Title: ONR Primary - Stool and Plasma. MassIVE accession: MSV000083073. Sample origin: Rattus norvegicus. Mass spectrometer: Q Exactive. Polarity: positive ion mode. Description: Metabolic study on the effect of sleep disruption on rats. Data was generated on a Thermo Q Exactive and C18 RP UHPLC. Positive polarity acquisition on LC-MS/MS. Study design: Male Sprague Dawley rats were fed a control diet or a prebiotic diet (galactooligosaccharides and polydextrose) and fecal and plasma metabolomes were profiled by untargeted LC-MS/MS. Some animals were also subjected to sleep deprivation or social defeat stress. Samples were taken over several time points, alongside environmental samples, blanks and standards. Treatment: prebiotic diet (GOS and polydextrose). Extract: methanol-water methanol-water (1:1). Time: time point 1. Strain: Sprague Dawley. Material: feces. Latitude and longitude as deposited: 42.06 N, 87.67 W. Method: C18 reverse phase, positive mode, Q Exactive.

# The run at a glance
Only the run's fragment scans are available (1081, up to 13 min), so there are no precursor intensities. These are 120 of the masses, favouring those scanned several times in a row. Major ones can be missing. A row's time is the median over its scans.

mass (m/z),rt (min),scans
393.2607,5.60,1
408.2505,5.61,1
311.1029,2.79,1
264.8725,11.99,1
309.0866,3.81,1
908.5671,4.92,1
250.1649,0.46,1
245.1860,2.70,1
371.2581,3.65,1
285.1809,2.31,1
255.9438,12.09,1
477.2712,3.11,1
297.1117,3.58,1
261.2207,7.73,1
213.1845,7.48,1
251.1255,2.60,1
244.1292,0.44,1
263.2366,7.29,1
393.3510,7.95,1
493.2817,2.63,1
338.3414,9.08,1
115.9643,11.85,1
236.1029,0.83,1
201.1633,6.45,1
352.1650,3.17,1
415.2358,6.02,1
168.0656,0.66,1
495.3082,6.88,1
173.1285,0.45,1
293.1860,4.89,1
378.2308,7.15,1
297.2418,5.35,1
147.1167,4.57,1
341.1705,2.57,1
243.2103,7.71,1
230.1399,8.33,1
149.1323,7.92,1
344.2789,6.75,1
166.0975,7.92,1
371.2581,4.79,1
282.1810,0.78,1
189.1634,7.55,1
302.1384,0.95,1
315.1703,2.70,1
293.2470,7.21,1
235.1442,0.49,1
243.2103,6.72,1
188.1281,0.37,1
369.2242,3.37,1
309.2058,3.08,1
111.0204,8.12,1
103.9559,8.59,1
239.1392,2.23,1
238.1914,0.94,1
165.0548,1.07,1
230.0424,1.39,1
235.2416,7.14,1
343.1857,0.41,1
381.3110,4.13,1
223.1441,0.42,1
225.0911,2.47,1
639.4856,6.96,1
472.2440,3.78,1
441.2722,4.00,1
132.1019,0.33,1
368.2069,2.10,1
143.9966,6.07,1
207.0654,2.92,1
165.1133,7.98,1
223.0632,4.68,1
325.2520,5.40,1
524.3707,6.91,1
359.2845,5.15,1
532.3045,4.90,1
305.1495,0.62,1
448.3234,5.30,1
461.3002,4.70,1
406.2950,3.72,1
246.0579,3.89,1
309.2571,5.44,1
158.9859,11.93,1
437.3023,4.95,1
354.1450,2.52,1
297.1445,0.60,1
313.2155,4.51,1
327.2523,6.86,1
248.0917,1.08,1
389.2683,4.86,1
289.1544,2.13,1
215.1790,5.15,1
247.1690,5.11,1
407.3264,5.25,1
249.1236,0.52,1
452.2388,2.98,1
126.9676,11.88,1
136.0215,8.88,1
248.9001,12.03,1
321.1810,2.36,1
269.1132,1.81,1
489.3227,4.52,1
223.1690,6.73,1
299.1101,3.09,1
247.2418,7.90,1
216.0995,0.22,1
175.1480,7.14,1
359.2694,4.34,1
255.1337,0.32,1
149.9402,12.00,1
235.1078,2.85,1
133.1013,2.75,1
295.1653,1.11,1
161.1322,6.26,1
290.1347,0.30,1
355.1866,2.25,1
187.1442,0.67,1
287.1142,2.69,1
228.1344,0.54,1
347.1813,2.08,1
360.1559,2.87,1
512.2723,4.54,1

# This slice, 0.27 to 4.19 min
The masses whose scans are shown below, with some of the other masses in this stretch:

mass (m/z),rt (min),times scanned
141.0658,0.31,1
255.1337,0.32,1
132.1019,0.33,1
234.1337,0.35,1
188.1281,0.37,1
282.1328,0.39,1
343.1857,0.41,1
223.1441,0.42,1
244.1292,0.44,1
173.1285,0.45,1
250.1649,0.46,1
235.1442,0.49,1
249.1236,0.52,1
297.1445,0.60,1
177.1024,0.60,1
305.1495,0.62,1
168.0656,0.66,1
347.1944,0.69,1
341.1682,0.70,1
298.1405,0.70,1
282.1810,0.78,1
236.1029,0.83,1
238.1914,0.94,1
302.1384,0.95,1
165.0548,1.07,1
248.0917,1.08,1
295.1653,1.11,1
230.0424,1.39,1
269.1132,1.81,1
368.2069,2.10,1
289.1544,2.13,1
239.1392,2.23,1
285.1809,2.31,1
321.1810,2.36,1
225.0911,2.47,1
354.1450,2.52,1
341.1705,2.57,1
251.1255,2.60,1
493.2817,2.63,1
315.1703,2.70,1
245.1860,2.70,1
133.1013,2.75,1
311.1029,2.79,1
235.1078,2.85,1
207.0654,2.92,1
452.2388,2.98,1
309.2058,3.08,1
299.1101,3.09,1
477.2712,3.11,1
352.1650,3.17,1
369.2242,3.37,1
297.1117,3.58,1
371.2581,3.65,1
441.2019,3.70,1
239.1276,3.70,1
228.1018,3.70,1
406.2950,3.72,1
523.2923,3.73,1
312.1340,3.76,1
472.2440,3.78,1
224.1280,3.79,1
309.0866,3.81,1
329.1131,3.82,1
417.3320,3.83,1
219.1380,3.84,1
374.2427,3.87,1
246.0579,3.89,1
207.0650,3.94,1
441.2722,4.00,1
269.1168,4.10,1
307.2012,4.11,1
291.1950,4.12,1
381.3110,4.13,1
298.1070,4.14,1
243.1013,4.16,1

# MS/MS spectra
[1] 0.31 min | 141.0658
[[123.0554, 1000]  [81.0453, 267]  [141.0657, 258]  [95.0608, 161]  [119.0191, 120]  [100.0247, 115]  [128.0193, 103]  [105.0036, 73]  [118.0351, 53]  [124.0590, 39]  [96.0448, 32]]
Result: Ion C6H9N2O2+, likely [M+H]+ of C6H8N2O2; structure open. Confidence 0.96.
Ranked candidates for C6H8N2O2 [M+H]+:
  imidazole propionate, O=C(O)CCc1c[nH]cn1 (47%)
  2-(1,2-dihydropyrazin-2-yl)acetic acid, O=C(O)CC1C=NC=CN1 (5%)
  something else (48%)
Fragment ions:
  81.0453 = C4H5N2+ (loss of C2H4O2)
  95.0608 = C5H7N2+ (loss of CH2O2)
  123.0554 = C6H7N2O+ (loss of H2O)
  141.0657 = precursor

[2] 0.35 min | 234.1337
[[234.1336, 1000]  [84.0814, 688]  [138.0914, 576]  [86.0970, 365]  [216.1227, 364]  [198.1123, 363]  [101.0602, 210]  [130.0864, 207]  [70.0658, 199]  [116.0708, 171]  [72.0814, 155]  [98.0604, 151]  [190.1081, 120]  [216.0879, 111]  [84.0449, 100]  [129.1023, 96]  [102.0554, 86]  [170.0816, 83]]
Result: Ion C10H20NO5+, likely [M+H]+ of C10H19NO5; structure open. Confidence 0.98.
Fragment ions:
  70.0658 = C4H8N+ (loss of C6H12O5)
  72.0814 = C4H10N+ (loss of C6H10O5)
  84.0449 = C4H6NO+ (loss of C6H14O4)
  84.0814 = C5H10N+ (loss of C5H10O5)
  86.0970 = C5H12N+ (loss of C5H8O5)
  98.0604 = C5H8NO+ (loss of C5H12O4)
  101.0602 = C5H9O2+ (loss of C5H11NO3)
  102.0554 = C4H8NO2+ (loss of C6H12O3)
  116.0708 = C5H10NO2+ (loss of C5H10O3)
  130.0864 = C6H12NO2+ (loss of C4H8O3)
  138.0914 = C8H12NO+
  170.0816 = C8H12NO3+
  190.1081 = C8H16NO4+ (loss of C2H4O)
  198.1123 = C10H16NO3+ (loss of 2 H2O)
  216.1227 = C10H18NO4+ (loss of H2O)
  234.1336 = precursor

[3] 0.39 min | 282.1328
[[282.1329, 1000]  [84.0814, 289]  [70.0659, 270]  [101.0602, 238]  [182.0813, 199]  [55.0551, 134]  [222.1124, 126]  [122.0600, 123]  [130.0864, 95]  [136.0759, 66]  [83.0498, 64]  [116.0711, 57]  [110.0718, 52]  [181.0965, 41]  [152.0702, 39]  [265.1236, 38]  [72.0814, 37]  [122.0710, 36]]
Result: The ion is C14H20NO5+. Confidence 0.97.
Fragment ions:
  55.0551 = C4H7+
  70.0659 = C4H8N+
  72.0814 = C4H10N+
  83.0498 = C5H7O+ (loss of C9H13NO4)
  84.0814 = C5H10N+ (loss of C9H10O5)
  101.0602 = C5H9O2+ (loss of C9H11NO3)
  116.0711 = C5H10NO2+ (loss of C9H10O3)
  122.0600 = C7H8NO+ (loss of C7H12O4)
  130.0864 = C6H12NO2+ (loss of C8H8O3)
  136.0759 = C8H10NO+ (loss of C6H10O4)
  152.0702 = C8H10NO2+ (loss of C6H10O3)
  182.0813 = C9H12NO3+ (loss of C5H8O2)
  222.1124 = C12H16NO3+ (loss of C2H4O2)
  282.1329 = precursor

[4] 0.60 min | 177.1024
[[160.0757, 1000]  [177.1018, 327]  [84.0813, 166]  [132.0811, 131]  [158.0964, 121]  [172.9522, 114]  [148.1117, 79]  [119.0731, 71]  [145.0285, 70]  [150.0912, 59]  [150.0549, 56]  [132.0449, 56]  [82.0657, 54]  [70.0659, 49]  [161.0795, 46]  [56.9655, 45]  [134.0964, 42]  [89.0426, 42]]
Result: Ion C10H13N2O+, likely [M+H]+ of C10H12N2O; structure open. Confidence 0.90.
Fragment ions:
  70.0659 = C4H8N+ (loss of C6H5NO)
  82.0657 = C5H8N+ (loss of C5H5NO)
  84.0813 = C5H10N+ (loss of C5H3NO)
  132.0449 = C8H6NO+ (loss of C2H7N)
  132.0811 = C9H10N+ (loss of CH3NO)
  134.0964 = C9H12N+ (loss of HNCO)
  150.0912 = C9H12NO+ (loss of HCN)
  160.0757 = C10H10NO+ (loss of NH3)
  177.1018 = precursor

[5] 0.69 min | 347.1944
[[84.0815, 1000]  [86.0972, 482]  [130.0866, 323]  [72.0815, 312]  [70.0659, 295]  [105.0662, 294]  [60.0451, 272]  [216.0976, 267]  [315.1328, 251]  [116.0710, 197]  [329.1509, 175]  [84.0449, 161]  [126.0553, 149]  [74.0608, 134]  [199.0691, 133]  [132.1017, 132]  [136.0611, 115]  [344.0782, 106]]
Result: Low-mass fragments fit 130.0866 C6H12NO2+, 126.0553 C6H8NO2+, 116.0710 C5H10NO2+, 105.0662 C3H9N2O2+, 86.0972 C5H12N+, 84.0815 C5H10N+, 84.0449 C4H6NO+, 74.0608 C3H8NO+, 72.0815 C4H10N+, 70.0659 C4H8N+, 60.0451 C2H6NO+. Formula: undetermined. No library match.

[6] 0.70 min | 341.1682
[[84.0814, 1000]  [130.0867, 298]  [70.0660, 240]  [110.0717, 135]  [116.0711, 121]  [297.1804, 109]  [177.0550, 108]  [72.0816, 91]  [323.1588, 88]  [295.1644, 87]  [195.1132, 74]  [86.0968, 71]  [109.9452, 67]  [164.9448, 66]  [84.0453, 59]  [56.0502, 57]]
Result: Mass differences fit CO2 to 297.1804. Low-mass fragments fit 130.0867 C6H12NO2+, 116.0711 C5H10NO2+, 86.0968 C5H12N+, 84.0814 C5H10N+, 72.0816 C4H10N+, 70.0660 C4H8N+, 56.0502 C3H6N+. Candidate ion formulas, none certain: C14H26N2NaO6+ 0.09. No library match.

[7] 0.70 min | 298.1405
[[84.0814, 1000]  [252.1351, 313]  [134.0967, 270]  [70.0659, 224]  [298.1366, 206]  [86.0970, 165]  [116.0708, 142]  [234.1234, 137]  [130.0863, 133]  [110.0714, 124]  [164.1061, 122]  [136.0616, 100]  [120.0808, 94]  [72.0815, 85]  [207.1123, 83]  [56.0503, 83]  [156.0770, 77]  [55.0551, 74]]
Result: Mass differences fit CH2O2 to 252.1351. Low-mass fragments fit 156.0770 C6H10N3O2+, 134.0967 C9H12N+, 130.0863 C6H12NO2+, 120.0808 C8H10N+, 116.0708 C5H10NO2+, 110.0714 C5H8N3+, 86.0970 C5H12N+, 84.0814 C5H10N+, 72.0815 C4H10N+, 70.0659 C4H8N+, 56.0503 C3H6N+. Candidate ion formulas, none certain: C13H20N3O5+ 0.29. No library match.

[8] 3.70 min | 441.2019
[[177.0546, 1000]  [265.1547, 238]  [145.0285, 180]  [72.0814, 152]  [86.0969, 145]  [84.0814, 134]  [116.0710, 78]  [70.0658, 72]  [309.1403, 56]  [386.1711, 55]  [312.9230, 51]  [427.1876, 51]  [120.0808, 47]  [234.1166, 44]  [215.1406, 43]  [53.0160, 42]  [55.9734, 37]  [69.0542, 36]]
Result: [M+H]+ of C24H28N2O6: Diferuloyl putrescine, COc1cc(C=CC(=O)NCCCCNC(=O)C=Cc2ccc(O)c(OC)c2)ccc1O. Confidence 0.91. Class: Cinnamic acids and derivatives.
Ranked candidates for C24H28N2O6 [M+H]+:
  Diferuloyl putrescine, COc1cc(C=CC(=O)NCCCCNC(=O)C=Cc2ccc(O)c(OC)c2)ccc1O (91%)
  something else (9%)
Fragment ions:
  70.0658 = C4H8N+
  72.0814 = C4H10N+
  84.0814 = C5H10N+
  86.0969 = C5H12N+
  116.0710 = C5H10NO2+
  120.0808 = C8H10N+
  145.0285 = C9H5O2+
  177.0546 = C10H9O3+ feruloyl acylium
  265.1547 = C14H21N2O3+ from *NCCCCNC(=O)C=Cc1ccc(O)c(OC)c1
  309.1403 = C22H17N2+
  427.1876 = C23H27N2O6+ (loss of CH2)

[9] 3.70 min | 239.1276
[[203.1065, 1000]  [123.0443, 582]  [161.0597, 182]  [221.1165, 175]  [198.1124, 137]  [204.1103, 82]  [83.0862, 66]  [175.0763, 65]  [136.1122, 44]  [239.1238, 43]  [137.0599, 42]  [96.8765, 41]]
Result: Ion C13H19O4+, likely [M+H]+ of C13H18O4; structure open. Confidence 0.93.
Ranked candidates for C13H18O4 [M+H]+:
  7-(3,5-dihydroxyphenyl)heptanoic acid, O=C(O)CCCCCCc1cc(O)cc(O)c1 (in silico) (19%)
  something else (81%)
Fragment ions:
  83.0862 = C6H11+ (loss of C7H8O4)
  123.0443 = C7H7O2+ (loss of C6H12O2)
  137.0599 = C8H9O2+ (loss of C5H10O2)
  161.0597 = C10H9O2+
  175.0763 = C11H11O2+
  203.1065 = C13H15O2+ (loss of 2 H2O)

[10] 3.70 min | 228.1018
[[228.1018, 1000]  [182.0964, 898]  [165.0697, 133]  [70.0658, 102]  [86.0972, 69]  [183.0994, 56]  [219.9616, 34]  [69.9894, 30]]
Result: Ion C14H14NO2+, likely [M+H]+ of C14H13NO2; structure open. Confidence 0.72.
Fragment ions:
  70.0658 = C4H8N+ (loss of C10H6O2)
  165.0697 = C13H9+ (loss of CH5NO2)
  182.0964 = C13H12N+ (loss of CH2O2)
  228.1018 = precursor

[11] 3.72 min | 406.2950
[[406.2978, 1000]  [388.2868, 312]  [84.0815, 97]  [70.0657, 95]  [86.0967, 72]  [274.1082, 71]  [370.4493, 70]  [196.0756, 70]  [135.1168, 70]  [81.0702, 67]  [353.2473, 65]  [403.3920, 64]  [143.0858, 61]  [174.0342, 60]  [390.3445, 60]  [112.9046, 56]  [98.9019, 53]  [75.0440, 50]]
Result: The ion is C24H40NO4+. Confidence 0.94.
Fragment ions:
  70.0657 = C4H8N+
  75.0440 = C3H7O2+
  81.0702 = C6H9+
  84.0815 = C5H10N+
  86.0967 = C5H12N+
  135.1168 = C10H15+
  143.0858 = C11H11+
  196.0756 = C13H10NO+
  353.2473 = C24H33O2+ (loss of 2 H2O + NH3)
  388.2868 = C24H38NO3+ (loss of H2O)
  406.2978 = precursor

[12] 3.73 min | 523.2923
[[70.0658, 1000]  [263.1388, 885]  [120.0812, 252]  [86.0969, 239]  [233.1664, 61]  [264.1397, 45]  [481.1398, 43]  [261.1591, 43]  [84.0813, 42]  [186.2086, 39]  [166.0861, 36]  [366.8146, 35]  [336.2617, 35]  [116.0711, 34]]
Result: Ion C29H39N4O5+, likely [M+H]+ of C29H38N4O5; structure open. Confidence 0.99.
Ranked candidates for C29H38N4O5 [M+H]+:
  CCC(C)C(NC(=O)C(N)Cc1ccccc1)C(=O)N1CCCC1C(=O)NC(Cc1ccccc1)C(=O)O (in silico) (5%)
  CC(C)CC(N)C(=O)NC(Cc1ccccc1)C(=O)N1CCCC1C(=O)NC(Cc1ccccc1)C(=O)O (in silico) (5%)
  CC(C)CC(NC(=O)C(N)Cc1ccccc1)C(=O)N1CCCC1C(=O)NC(Cc1ccccc1)C(=O)O (in silico) (3%)
  something else (87%)
Fragment ions:
  70.0658 = C4H8N+
  84.0813 = C5H10N+
  86.0969 = C5H12N+
  120.0812 = C8H10N+
  261.1591 = C15H21N2O2+
  263.1388 = C14H19N2O3+

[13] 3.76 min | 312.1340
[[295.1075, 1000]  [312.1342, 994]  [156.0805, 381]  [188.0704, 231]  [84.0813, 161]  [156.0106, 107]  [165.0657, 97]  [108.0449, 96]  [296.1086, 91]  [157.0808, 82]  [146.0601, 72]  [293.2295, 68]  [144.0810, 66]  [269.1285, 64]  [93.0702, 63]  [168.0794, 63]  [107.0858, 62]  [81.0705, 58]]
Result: Ion C17H18N3O3+, likely [M+H]+ of C17H17N3O3; structure open. Confidence 0.80.
Fragment ions:
  81.0705 = C6H9+
  84.0813 = C5H10N+
  93.0702 = C7H9+
  107.0858 = C8H11+
  108.0449 = C6H6NO+
  144.0810 = C10H10N+ (loss of C7H8N2O3)
  146.0601 = C9H8NO+ (loss of C8H10N2O2)
  156.0805 = C11H10N+ (loss of C6H8N2O3)
  165.0657 = C8H9N2O2+ (loss of C9H9NO)
  188.0704 = C11H10NO2+ (loss of C6H8N2O)
  269.1285 = C16H17N2O2+ (loss of HNCO)
  295.1075 = C17H15N2O3+ (loss of NH3)
  312.1342 = precursor

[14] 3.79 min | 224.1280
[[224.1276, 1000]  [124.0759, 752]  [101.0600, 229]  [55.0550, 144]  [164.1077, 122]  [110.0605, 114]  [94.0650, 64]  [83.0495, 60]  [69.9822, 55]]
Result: The ion is C12H18NO3+. Confidence 1.00.
Fragment ions:
  55.0550 = C4H7+ (loss of C8H11NO3)
  83.0495 = C5H7O+ (loss of C7H11NO2)
  94.0650 = C6H8N+ (loss of C6H10O3)
  101.0600 = C5H9O2+ (loss of C7H9NO)
  110.0605 = C6H8NO+ (loss of C6H10O2)
  124.0759 = C7H10NO+ (loss of C5H8O2)
  164.1077 = C10H14NO+ (loss of C2H4O2)
  224.1276 = precursor

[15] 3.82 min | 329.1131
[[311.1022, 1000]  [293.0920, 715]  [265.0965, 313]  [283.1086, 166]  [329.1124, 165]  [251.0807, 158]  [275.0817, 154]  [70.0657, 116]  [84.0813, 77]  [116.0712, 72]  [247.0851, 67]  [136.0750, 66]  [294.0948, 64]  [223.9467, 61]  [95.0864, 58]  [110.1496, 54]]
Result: Ion C17H17N2O5+, likely [M+H]+ of C17H16N2O5; structure open. Confidence 0.95. Class: Harmala alkaloids.
Ranked candidates for C17H16N2O5 [M+H]+:
  O=C(O)c1cc2c([nH]c3ccccc32)c(C(=O)CCC(O)CO)n1 (in silico) (17%)
  something else (83%)
Fragment ions:
  70.0657 = C4H8N+
  84.0813 = C5H10N+
  95.0864 = C7H11+
  116.0712 = C5H10NO2+
  136.0750 = C8H10NO+ (loss of C9H7NO4)
  265.0965 = C16H13N2O2+ (loss of CH2O2 + H2O)
  275.0817 = C17H11N2O2+ (loss of 3 H2O)
  283.1086 = C16H15N2O3+ (loss of CH2O2)
  293.0920 = C17H13N2O3+ (loss of 2 H2O)
  311.1022 = C17H15N2O4+ (loss of H2O)
  329.1124 = precursor

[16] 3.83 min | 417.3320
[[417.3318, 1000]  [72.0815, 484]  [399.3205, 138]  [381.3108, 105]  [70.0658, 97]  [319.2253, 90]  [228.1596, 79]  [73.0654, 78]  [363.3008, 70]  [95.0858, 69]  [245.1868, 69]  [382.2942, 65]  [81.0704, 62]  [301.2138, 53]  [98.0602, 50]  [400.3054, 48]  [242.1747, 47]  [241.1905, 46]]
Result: The ion is C22H45N2O5+. Confidence 0.99.
Fragment ions:
  70.0658 = C4H8N+
  72.0815 = C4H10N+
  73.0654 = C4H9O+
  81.0704 = C6H9+
  95.0858 = C7H11+
  98.0602 = C5H8NO+
  228.1596 = C12H22NO3+ (loss of C10H23NO2)
  241.1905 = C13H25N2O2+ (loss of C9H20O3)
  242.1747 = C13H24NO3+ (loss of C9H21NO2)
  245.1868 = C12H25N2O3+ (loss of C10H20O2)
  301.2138 = C15H29N2O4+ (loss of C7H16O)
  363.3008 = C22H39N2O2+ (loss of 3 H2O)
  381.3108 = C22H41N2O3+ (loss of 2 H2O)
  382.2942 = C22H40NO4+ (loss of H2O + NH3)
  400.3054 = C22H42NO5+ (loss of NH3)
  417.3318 = precursor

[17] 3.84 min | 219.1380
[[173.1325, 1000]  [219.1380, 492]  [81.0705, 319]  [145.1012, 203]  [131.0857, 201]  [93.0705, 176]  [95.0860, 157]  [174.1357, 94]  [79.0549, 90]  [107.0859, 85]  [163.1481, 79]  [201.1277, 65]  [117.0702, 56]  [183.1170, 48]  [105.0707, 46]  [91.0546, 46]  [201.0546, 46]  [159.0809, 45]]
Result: Ion C14H19O2+, likely [M+H]+ of C14H18O2; structure open. Confidence 0.96.
Fragment ions:
  79.0549 = C6H7+ (loss of C8H12O2)
  81.0705 = C6H9+ (loss of C8H10O2)
  91.0546 = C7H7+ (loss of C7H12O2)
  93.0705 = C7H9+ (loss of C7H10O2)
  95.0860 = C7H11+ (loss of C7H8O2)
  105.0707 = C8H9+ (loss of C6H10O2)
  107.0859 = C8H11+ (loss of C6H8O2)
  117.0702 = C9H9+ (loss of C5H10O2)
  131.0857 = C10H11+ (loss of C4H8O2)
  145.1012 = C11H13+ (loss of C3H6O2)
  159.0809 = C11H11O+ (loss of C3H8O)
  163.1481 = C12H19+ (loss of C2O2)
  173.1325 = C13H17+ (loss of CH2O2)
  183.1170 = C14H15+ (loss of 2 H2O)
  201.1277 = C14H17O+ (loss of H2O)
  219.1380 = precursor

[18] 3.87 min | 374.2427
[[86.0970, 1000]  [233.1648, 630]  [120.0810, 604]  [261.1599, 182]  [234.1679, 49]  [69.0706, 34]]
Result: The ion is C21H32N3O3+. Confidence 0.93.
Fragment ions:
  86.0970 = C5H12N+
  120.0810 = C8H10N+
  233.1648 = C14H21N2O+ (loss of C7H11NO2)
  261.1599 = C15H21N2O2+ (loss of C6H11NO)

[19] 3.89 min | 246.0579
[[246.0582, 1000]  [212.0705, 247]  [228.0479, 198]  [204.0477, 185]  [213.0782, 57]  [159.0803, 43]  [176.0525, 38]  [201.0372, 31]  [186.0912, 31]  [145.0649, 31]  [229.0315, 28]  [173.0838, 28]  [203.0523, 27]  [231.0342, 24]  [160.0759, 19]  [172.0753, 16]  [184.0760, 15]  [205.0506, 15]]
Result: Ion C13H12NO2S+, likely [M+H]+ of C13H11NO2S; structure open. Confidence 1.00.
Fragment ions:
  145.0649 = C10H9O+ (loss of C3H3NOS)
  159.0803 = C11H11O+ (loss of C2HNOS)
  160.0759 = C10H10NO+ (loss of C3H2OS)
  172.0753 = C11H10NO+ (loss of C2H2OS)
  173.0838 = C11H11NO+•
  176.0525 = C10H10NS+ (loss of C3H2O2)
  184.0760 = C12H10NO+ (loss of CH2OS)
  186.0912 = C12H12NO+ (loss of COS)
  201.0372 = C12H9OS+ (loss of CH3NO)
  203.0523 = C12H11OS+ (loss of HNCO)
  204.0477 = C11H10NOS+ (loss of C2H2O)
  212.0705 = C13H10NO2+ (loss of H2S)
  213.0782 = C13H11NO2+•
  228.0479 = C13H10NOS+ (loss of H2O)
  229.0315 = C13H9O2S+ (loss of NH3)
  246.0582 = precursor

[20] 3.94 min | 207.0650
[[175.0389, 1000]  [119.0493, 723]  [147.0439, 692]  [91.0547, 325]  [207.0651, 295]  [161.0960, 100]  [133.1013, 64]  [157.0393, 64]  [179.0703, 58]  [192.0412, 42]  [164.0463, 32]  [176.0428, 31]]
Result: C11H12O5, seen as [M+H-H2O]+. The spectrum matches Sinapic acid, COc1cc(C=CC(=O)O)cc(OC)c1O (MSI level 2). (Phenylpropanoids and polyketides / Cinnamic acids and derivatives).
Fragment ions:
  91.0547 = C7H7+ benzyl/tropylium
  119.0493 = C8H7O+ (loss of C3H4O3)
  147.0439 = C9H7O2+ coumaroyl acylium
  175.0389 = C10H7O3+ (loss of CH4O)
  179.0703 = C10H11O3+ (loss of CO)
  207.0651 = precursor

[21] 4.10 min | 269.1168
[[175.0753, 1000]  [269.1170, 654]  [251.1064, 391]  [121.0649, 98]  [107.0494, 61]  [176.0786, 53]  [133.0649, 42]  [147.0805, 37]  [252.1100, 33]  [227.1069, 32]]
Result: The ion is C17H17O3+. Confidence 1.00.
Fragment ions:
  107.0494 = C7H7O+ (loss of C10H10O2)
  121.0649 = C8H9O+ (loss of C9H8O2)
  133.0649 = C9H9O+ (loss of C8H8O2)
  175.0753 = C11H11O2+ (loss of C6H6O)
  251.1064 = C17H15O2+ (loss of H2O)
  269.1170 = precursor

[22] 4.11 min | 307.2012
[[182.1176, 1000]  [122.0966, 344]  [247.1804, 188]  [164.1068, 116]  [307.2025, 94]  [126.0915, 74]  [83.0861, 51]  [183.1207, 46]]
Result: Ion formula probably C17H27N2O3+. Confidence 0.51.
Fragment ions:
  83.0861 = C6H11+
  122.0966 = C8H12N+ (loss of C9H15NO3)
  126.0915 = C7H12NO+ (loss of C10H15NO2)
  164.1068 = C10H14NO+ (loss of C7H13NO2)
  182.1176 = C10H16NO2+ (loss of C7H11NO)
  247.1804 = C15H23N2O+ (loss of C2H4O2)
  307.2025 = precursor

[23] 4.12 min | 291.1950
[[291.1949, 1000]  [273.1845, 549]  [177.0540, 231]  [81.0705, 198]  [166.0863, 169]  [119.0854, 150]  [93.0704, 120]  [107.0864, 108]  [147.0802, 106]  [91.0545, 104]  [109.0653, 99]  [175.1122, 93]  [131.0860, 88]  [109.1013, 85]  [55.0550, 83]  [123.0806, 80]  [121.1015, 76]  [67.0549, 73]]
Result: The ion is C18H27O3+. Confidence 0.99.
Fragment ions:
  55.0550 = C4H7+
  67.0549 = C5H7+
  81.0705 = C6H9+
  91.0545 = C7H7+
  93.0704 = C7H9+ (loss of C11H18O3)
  107.0864 = C8H11+ (loss of C10H16O3)
  109.0653 = C7H9O+ (loss of C11H18O2)
  109.1013 = C8H13+ (loss of C10H14O3)
  119.0854 = C9H11+ (loss of C9H16O3)
  121.1015 = C9H13+ (loss of C9H14O3)
  123.0806 = C8H11O+ (loss of C10H16O2)
  131.0860 = C10H11+ (loss of C8H16O3)
  147.0802 = C10H11O+ (loss of C8H16O2)
  175.1122 = C12H15O+ (loss of C6H12O2)
  177.0540 = C10H9O3+ (loss of C8H18)
  273.1845 = C18H25O2+ (loss of H2O)
  291.1949 = precursor

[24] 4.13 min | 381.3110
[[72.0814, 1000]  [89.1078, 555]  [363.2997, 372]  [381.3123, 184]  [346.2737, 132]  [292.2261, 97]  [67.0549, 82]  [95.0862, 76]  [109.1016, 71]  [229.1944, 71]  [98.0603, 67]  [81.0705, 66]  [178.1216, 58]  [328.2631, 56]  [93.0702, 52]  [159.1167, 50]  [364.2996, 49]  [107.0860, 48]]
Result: Ion C22H41N2O3+, likely [M+H]+ of C22H40N2O3; structure open. Confidence 0.81.
Ranked candidates for C22H40N2O3 [M+H]+:
  CCCCCC(O)C=CC1CCC(=O)C1CCCCC(=O)NCCCCN (in silico) (11%)
  something else (89%)
Fragment ions:
  67.0549 = C5H7+
  72.0814 = C4H10N+
  81.0705 = C6H9+
  89.1078 = C4H13N2+
  93.0702 = C7H9+
  95.0862 = C7H11+
  98.0603 = C5H8NO+
  107.0860 = C8H11+
  109.1016 = C8H13+
  159.1167 = C12H15+
  328.2631 = C22H34NO+ (loss of 2 H2O + NH3)
  346.2737 = C22H36NO2+ (loss of H2O + NH3)
  363.2997 = C22H39N2O2+ (loss of H2O)
  381.3123 = precursor

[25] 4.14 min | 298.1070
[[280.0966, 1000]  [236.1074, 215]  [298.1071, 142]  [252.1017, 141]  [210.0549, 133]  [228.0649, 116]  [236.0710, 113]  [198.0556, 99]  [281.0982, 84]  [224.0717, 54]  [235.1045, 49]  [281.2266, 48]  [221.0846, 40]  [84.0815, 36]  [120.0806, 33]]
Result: Ion C17H16NO4+, likely [M+H]+ of C17H15NO4; structure open. Confidence 1.00. Class: Isoquinolines and derivatives.
Ranked candidates for C17H15NO4 [M+H]+:
  O=C(O)CCCCN1C(=O)c2cccc3cccc(c23)C1=O (in silico) (20%)
  something else (80%)
Fragment ions:
  198.0556 = C12H8NO2+ (loss of C5H8O2)
  210.0549 = C13H8NO2+ (loss of C4H8O2)
  224.0717 = C14H10NO2+ (loss of C3H6O2)
  228.0649 = C13H10NO3+ (loss of C4H6O)
  236.0710 = C15H10NO2+ (loss of C2H6O2)
  236.1074 = C16H14NO+ (loss of CH2O3)
  252.1017 = C16H14NO2+ (loss of CH2O2)
  280.0966 = C17H14NO3+ (loss of H2O)
  298.1071 = precursor

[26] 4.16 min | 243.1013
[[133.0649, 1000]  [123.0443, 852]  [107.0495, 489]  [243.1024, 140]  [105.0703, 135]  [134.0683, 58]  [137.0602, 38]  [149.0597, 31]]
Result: Level 2: Equol | C15H14O3 | [M+H]+ | Oc1ccc(C2COc3cc(O)ccc3C2)cc1. Belongs to Phenylpropanoids and polyketides > Isoflavonoids.
Fragment ions:
  105.0703 = C8H9+ (loss of C7H6O3)
  107.0495 = C7H7O+ hydroxybenzyl
  123.0443 = C7H7O2+ (loss of C8H8O)
  133.0649 = C9H9O+ (loss of C6H6O2)
  137.0602 = C8H9O2+ (loss of C7H6O)
  149.0597 = C9H9O2+ from *C1COc2cc(O)ccc2C1
  243.1024 = precursor

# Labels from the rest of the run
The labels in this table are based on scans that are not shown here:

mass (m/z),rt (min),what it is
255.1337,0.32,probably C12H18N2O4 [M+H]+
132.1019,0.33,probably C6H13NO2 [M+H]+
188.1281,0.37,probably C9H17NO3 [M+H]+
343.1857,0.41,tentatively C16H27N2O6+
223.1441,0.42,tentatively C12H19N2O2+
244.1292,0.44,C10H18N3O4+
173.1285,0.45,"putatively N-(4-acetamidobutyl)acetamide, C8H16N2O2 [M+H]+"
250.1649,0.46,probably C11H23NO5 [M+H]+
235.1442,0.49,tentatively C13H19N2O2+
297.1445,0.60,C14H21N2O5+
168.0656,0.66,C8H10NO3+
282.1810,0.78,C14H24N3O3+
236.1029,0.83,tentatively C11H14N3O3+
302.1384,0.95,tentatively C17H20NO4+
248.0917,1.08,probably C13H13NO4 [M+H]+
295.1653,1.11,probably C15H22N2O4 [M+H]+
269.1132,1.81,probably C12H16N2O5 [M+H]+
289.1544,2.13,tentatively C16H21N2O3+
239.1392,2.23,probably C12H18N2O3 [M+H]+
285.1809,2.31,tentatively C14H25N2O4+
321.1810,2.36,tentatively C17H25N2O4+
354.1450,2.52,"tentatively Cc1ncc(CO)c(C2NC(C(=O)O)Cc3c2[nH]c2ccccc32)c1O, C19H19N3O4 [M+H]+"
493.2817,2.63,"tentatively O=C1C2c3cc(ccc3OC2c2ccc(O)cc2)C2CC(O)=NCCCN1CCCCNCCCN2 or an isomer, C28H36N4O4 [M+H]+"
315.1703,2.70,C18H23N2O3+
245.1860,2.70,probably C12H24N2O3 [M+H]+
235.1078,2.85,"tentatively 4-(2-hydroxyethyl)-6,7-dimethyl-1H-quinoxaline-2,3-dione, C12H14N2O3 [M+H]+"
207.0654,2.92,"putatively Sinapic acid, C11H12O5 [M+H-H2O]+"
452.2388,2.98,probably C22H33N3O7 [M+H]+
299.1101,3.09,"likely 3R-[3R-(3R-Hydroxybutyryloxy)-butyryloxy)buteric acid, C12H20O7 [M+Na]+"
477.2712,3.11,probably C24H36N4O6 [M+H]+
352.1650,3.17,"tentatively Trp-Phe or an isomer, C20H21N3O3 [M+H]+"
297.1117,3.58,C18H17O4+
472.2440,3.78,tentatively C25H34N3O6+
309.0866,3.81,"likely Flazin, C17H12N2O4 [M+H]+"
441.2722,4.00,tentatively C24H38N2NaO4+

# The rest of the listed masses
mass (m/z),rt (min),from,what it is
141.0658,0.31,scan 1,probably C6H8N2O2 [M+H]+
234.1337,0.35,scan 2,probably C10H19NO5 [M+H]+
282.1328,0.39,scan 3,C14H20NO5+
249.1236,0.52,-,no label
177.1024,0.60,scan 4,probably C10H12N2O [M+H]+
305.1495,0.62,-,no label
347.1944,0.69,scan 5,no label
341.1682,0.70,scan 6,no label
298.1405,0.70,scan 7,no label
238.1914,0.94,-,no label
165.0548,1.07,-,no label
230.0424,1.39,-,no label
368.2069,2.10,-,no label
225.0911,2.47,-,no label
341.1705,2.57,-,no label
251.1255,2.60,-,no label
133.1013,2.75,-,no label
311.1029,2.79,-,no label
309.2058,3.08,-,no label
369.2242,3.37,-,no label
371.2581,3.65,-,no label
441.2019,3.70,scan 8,"Diferuloyl putrescine, C24H28N2O6 [M+H]+"
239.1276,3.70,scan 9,probably C13H18O4 [M+H]+
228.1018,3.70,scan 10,probably C14H13NO2 [M+H]+
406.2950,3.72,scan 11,C24H40NO4+
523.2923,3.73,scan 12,probably C29H38N4O5 [M+H]+
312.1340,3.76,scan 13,probably C17H17N3O3 [M+H]+
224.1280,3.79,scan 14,C12H18NO3+
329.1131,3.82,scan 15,probably C17H16N2O5 [M+H]+
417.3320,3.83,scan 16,C22H45N2O5+
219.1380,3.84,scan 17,probably C14H18O2 [M+H]+
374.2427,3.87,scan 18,C21H32N3O3+
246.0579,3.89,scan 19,probably C13H11NO2S [M+H]+
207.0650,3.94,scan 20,"putatively Sinapic acid, C11H12O5 [M+H-H2O]+"
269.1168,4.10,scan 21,C17H17O3+
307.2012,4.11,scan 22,tentatively C17H27N2O3+
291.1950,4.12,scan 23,C18H27O3+
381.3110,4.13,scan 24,probably C22H40N2O3 [M+H]+
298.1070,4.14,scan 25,probably C17H15NO4 [M+H]+
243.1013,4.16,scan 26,"putatively Equol, C15H14O3 [M+H]+"